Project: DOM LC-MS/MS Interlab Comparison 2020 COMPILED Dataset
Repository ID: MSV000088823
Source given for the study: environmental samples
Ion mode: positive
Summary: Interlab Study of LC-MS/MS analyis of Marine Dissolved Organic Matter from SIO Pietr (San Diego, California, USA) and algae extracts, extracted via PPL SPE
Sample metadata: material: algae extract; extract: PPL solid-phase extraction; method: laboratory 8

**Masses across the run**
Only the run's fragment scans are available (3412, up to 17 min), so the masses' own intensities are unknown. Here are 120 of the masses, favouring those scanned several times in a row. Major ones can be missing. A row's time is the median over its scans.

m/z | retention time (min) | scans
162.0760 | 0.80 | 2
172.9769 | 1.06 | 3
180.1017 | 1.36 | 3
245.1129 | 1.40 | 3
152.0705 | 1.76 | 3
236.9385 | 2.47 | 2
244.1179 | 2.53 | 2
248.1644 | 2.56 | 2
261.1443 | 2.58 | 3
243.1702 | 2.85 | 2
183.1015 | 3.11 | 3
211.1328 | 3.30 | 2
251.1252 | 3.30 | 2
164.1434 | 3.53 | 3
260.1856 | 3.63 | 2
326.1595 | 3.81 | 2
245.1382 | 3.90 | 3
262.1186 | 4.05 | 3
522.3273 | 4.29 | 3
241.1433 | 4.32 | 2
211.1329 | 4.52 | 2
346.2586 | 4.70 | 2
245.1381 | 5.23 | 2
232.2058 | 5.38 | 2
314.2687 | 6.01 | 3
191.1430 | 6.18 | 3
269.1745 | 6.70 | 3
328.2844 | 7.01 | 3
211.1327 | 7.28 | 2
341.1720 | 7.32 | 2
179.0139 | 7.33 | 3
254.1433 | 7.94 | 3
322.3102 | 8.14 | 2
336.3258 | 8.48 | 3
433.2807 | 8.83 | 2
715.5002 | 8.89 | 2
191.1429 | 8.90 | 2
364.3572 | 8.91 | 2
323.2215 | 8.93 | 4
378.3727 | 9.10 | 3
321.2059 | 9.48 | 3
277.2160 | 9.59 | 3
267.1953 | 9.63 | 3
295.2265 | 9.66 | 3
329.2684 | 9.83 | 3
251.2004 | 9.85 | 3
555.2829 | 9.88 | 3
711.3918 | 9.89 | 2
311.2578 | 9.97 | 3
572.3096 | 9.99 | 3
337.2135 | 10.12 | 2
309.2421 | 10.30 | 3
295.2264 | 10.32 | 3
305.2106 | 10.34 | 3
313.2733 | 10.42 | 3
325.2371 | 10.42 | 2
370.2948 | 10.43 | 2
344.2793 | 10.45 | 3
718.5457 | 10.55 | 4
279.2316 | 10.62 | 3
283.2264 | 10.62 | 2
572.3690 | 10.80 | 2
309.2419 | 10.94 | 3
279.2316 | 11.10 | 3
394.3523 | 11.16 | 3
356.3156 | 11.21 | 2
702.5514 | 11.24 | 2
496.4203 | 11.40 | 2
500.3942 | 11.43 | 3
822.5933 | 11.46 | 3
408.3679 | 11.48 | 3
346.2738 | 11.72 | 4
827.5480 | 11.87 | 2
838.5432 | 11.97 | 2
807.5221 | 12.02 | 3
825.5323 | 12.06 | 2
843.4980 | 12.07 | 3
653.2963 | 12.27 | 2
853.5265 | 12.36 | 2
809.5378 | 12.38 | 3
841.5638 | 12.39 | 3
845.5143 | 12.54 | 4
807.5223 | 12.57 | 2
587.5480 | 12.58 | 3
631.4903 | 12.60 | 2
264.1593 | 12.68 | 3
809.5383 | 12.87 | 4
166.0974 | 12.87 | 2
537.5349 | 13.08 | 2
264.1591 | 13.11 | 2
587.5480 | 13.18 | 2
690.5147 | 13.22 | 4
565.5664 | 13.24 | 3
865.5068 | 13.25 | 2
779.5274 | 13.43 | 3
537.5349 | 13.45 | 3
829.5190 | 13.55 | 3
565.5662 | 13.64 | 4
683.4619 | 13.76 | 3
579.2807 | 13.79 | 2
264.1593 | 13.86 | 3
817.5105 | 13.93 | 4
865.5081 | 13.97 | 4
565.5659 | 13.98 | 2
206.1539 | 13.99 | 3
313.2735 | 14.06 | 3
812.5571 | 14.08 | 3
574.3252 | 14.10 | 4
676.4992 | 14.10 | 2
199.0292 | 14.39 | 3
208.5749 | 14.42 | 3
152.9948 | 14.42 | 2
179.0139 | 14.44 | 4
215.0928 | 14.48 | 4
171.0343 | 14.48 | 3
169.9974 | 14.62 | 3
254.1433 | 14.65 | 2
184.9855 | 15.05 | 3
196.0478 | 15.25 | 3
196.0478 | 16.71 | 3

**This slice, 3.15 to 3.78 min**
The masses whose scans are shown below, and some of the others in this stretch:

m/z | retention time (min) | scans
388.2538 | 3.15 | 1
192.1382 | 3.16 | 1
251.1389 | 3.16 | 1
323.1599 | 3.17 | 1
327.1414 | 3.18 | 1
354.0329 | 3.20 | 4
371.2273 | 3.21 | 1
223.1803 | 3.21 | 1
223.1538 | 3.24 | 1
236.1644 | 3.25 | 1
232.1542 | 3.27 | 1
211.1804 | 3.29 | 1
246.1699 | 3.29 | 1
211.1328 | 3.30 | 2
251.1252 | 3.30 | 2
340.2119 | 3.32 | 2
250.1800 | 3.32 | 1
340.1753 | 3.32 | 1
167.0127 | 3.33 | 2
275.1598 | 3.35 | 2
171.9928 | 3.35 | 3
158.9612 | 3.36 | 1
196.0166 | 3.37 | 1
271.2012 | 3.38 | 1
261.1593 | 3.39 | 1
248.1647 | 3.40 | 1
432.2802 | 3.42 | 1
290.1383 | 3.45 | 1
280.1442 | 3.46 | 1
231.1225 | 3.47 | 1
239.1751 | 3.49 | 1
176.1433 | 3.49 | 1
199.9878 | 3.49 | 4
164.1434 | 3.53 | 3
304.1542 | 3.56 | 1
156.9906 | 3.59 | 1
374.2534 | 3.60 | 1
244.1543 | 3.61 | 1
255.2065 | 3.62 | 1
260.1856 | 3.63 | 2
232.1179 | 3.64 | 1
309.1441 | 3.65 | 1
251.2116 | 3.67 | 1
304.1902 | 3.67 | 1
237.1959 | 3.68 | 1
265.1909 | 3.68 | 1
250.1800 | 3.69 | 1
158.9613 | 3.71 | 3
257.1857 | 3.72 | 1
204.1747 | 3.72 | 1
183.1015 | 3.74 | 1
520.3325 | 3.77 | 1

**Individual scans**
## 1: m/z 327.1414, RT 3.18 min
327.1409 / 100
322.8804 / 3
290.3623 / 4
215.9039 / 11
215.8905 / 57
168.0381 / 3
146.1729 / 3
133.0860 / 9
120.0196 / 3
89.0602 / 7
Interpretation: Tentative composition C14H24NaO7+. This ion alone may not settle the call.

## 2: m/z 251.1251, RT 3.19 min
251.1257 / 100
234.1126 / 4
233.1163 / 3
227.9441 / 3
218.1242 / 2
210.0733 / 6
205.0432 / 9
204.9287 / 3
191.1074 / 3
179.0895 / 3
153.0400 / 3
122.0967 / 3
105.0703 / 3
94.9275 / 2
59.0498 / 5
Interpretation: Tentative composition C12H20NaO4+. This spectrum alone may not be enough to confirm it.

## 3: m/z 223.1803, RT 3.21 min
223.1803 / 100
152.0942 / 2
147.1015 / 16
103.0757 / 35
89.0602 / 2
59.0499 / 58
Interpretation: Ion C13H23N2O+, likely [M+H]+ of C13H22N2O; structure open. A better scan would help confirm this. (p = 0.77).
Assigned peaks:
  59.0499 C3H7O+
  223.1803 precursor

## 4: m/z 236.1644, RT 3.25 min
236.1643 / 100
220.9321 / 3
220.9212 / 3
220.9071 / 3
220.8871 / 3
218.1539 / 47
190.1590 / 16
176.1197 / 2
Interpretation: Ion C14H22NO2+, likely [M+H]+ of C14H21NO2; structure open. (p = 0.93). Class: Pyridines and derivatives. A better scan would help confirm this.
Assigned peaks:
  190.1590 C13H20N+ loss of CH2O2
  218.1539 C14H20NO+ loss of H2O
  236.1643 precursor

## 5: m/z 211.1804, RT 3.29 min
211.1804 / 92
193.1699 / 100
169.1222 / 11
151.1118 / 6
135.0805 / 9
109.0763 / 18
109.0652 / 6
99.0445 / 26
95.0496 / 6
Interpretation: Ion C12H23N2O+, likely [M+H]+ of C12H22N2O; structure open. (p = 0.80).
Assigned peaks:
  95.0496 C6H7O+
  109.0652 C7H9O+
  109.0763 C6H9N2+
  151.1118 C10H15O+ loss of C2H8N2
  193.1699 C12H21N2+ loss of H2O
  211.1804 precursor

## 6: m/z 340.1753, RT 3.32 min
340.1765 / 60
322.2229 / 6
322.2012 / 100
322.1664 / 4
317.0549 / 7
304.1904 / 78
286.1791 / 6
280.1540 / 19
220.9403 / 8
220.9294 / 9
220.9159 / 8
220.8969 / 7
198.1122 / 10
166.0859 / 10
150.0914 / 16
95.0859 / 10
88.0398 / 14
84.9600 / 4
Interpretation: Composition C17H26NO6+; not identified further. A better scan would help confirm this.

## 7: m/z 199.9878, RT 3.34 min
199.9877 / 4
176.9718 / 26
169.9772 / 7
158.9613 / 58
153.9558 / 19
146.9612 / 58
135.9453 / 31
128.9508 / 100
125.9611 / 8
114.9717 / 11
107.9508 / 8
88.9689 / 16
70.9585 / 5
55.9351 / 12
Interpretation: Likely inorganic or metal-containing ion. (p = 0.80)

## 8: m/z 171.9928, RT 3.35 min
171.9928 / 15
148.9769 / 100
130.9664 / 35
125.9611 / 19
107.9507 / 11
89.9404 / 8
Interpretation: Likely inorganic or metal-containing ion. (p = 0.80)

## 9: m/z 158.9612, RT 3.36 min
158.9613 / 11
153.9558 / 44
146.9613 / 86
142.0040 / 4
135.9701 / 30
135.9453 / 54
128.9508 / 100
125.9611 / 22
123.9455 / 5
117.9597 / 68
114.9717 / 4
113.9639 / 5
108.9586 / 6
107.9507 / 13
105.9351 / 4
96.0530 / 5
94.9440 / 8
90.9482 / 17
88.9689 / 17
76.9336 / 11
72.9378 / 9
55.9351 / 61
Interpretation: Likely inorganic or metal-containing ion. (p = 0.80)

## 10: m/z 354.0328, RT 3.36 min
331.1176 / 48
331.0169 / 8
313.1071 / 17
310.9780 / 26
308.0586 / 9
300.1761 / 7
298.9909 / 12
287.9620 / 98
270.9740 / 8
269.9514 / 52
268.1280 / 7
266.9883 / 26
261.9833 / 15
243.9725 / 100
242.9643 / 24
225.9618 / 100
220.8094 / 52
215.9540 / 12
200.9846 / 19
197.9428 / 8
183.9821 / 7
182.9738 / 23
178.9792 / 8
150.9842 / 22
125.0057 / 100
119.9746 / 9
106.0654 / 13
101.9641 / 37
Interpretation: Likely inorganic or metal-containing ion. (p = 0.80)

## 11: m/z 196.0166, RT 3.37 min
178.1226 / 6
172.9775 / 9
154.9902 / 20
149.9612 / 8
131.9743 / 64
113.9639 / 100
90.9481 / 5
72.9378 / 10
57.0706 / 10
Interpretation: Likely inorganic or metal-containing ion. (p = 0.80)

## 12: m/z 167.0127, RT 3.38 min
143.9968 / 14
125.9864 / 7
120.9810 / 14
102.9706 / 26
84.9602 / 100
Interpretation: Likely inorganic or metal-containing ion. (p = 0.80)

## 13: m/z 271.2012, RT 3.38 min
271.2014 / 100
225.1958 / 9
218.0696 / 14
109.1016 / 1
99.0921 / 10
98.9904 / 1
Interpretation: Tentative composition C14H27N2O3+. This ion alone may not settle the call. (p = 0.56).
Assigned peaks:
  99.0921 C5H11N2+
  109.1016 C8H13+
  225.1958 C13H25N2O+ loss of CH2O2
  271.2014 precursor

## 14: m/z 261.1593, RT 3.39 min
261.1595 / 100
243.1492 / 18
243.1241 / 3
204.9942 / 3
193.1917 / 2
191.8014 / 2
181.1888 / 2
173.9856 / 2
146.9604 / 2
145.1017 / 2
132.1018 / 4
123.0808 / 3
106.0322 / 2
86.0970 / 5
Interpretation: Composition C15H21N2O2+; not identified further. (p = 0.96).
Assigned peaks:
  86.0970 C5H12N+
  123.0808 C8H11O+
  132.1018 C6H14NO2+
  145.1017 C11H13+
  243.1492 C15H19N2O+ loss of H2O
  261.1595 precursor

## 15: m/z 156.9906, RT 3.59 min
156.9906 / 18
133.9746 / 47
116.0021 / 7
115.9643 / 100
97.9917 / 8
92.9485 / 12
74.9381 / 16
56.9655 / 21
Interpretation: Likely inorganic or metal-containing ion. (p = 0.80)

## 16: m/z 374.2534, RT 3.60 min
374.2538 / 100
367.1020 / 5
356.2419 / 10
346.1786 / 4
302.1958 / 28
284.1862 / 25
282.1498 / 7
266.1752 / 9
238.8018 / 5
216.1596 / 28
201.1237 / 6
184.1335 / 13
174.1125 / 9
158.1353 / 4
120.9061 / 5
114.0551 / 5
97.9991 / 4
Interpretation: Tentative composition C19H36NO6+. (p = 0.51).
Assigned peaks:
  97.9991 C4H2O3+•
  114.0551 C5H8NO2+
  174.1125 C8H16NO3+
  184.1335 C10H18NO2+
  216.1596 C11H22NO3+
  284.1862 C15H26NO4+ loss of C4H10O2
  302.1958 C15H28NO5+ loss of C4H8O
  374.2538 precursor

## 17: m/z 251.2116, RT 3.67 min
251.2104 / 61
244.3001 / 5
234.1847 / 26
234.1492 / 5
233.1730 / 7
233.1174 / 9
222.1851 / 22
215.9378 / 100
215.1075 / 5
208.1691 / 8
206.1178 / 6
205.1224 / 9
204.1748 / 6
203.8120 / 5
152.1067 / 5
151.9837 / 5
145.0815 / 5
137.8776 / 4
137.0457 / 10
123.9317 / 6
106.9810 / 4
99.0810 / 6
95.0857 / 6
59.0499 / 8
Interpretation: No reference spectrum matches. Formula: undetermined. Mass differences fit NH3 to 234.1847. Low-mass fragments fit 99.0810 C6H11O+, 95.0857 C7H11+.

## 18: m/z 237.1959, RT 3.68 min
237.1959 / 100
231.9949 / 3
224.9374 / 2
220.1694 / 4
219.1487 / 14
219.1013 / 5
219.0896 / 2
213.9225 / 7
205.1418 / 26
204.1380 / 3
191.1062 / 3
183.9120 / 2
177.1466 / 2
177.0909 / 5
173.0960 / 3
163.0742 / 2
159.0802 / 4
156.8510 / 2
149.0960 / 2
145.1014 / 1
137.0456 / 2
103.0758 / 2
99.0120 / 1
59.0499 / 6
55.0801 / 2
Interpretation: Composition C14H25N2O+; not identified further. This ion alone may not settle the call.

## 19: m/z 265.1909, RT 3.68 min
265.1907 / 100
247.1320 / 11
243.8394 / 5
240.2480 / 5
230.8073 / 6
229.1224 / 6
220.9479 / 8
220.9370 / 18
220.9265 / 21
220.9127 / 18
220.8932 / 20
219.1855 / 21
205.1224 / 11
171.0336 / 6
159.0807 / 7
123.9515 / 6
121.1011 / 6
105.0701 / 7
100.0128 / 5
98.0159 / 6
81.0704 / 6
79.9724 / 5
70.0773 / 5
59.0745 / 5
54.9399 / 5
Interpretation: Tentative composition C15H25N2O2+. This ion alone may not settle the call.

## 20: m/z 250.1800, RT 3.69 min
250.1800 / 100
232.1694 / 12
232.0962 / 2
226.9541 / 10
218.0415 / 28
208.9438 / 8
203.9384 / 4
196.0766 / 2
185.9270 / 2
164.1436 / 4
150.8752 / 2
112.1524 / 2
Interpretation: Composition C15H24NO2+; not identified further. This ion alone may not settle the call.

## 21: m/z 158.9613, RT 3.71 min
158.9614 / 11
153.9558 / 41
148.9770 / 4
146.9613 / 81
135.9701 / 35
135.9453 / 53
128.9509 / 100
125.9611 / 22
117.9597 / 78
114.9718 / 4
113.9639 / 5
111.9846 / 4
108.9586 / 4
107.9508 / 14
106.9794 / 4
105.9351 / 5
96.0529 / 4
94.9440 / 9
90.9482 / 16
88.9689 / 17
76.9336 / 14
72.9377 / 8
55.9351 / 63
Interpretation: Likely salt cluster ion. (p = 0.80)

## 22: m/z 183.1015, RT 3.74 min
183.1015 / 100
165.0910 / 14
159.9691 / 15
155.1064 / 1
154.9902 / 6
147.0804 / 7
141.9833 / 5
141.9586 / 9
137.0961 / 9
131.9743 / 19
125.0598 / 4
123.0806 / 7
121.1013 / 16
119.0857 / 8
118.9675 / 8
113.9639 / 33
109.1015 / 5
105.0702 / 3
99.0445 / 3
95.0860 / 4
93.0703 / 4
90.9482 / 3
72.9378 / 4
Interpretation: Composition C10H15O3+; not identified further. A better scan would help confirm this.

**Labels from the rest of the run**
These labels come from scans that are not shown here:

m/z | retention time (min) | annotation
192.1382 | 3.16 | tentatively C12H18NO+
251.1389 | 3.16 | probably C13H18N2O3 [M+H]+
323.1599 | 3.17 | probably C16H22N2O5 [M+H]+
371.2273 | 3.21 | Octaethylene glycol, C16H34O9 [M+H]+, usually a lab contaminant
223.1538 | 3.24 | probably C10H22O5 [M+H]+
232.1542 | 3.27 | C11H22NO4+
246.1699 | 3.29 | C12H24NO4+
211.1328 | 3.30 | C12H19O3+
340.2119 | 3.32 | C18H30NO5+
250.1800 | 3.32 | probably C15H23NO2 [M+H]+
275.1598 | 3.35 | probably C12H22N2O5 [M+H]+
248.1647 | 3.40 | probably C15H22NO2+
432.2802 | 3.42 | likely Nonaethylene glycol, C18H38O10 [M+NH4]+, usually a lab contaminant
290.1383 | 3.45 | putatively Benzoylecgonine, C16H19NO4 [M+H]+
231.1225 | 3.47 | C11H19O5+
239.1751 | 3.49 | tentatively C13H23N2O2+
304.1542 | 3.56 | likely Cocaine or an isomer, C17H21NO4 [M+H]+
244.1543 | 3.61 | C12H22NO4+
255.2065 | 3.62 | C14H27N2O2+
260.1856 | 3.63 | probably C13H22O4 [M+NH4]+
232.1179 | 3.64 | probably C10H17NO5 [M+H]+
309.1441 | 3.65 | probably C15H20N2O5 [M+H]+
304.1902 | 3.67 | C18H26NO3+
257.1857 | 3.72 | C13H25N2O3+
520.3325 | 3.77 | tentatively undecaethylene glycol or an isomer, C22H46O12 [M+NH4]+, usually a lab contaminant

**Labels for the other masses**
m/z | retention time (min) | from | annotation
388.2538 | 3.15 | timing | probably [M+NH4]+ of the molecule that gives 371.2273 (Octaethylene glycol), usually a lab contaminant
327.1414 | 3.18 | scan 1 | tentatively C14H24NaO7+
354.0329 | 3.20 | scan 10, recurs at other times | probably an inorganic or metal-containing ion (perhaps background, or a peak's tail)
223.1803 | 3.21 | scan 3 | probably C13H22N2O [M+H]+
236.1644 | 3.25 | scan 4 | probably C14H21NO2 [M+H]+
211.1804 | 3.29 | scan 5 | probably C12H22N2O [M+H]+
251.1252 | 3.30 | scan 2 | tentatively C12H20NaO4+
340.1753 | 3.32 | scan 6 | probably C17H26NO6+
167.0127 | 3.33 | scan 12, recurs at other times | probably an inorganic or metal-containing ion (perhaps background, or a peak's tail)
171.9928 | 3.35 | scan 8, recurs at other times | probably an inorganic or metal-containing ion (perhaps background, or a peak's tail)
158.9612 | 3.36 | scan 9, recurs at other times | probably an inorganic or metal-containing ion (perhaps background, or a peak's tail)
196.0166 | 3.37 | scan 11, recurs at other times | probably an inorganic or metal-containing ion (perhaps background, or a peak's tail)
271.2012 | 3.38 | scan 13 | tentatively C14H27N2O3+
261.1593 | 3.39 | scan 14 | C15H21N2O2+
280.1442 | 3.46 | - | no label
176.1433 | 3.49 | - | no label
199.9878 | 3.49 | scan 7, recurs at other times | probably an inorganic or metal-containing ion (perhaps background, or a peak's tail)
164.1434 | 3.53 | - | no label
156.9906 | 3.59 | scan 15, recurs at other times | probably an inorganic or metal-containing ion (perhaps background, or a peak's tail)
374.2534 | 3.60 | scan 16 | tentatively C19H36NO6+
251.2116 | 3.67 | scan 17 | no label
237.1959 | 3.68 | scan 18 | probably C14H25N2O+
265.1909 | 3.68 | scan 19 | tentatively C15H25N2O2+
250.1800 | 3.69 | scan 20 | probably C15H24NO2+
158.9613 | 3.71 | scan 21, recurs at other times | probably a salt cluster ion (perhaps background, or a peak's tail)
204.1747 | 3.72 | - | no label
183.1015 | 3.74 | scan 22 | probably C10H15O3+

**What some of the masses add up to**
- At 3.21 min, 2 masses probably come from one molecule, Octaethylene glycol (C16H34O9), usually a lab contaminant: 371.2273 [M+H]+ and 388.2538 [M+NH4]+.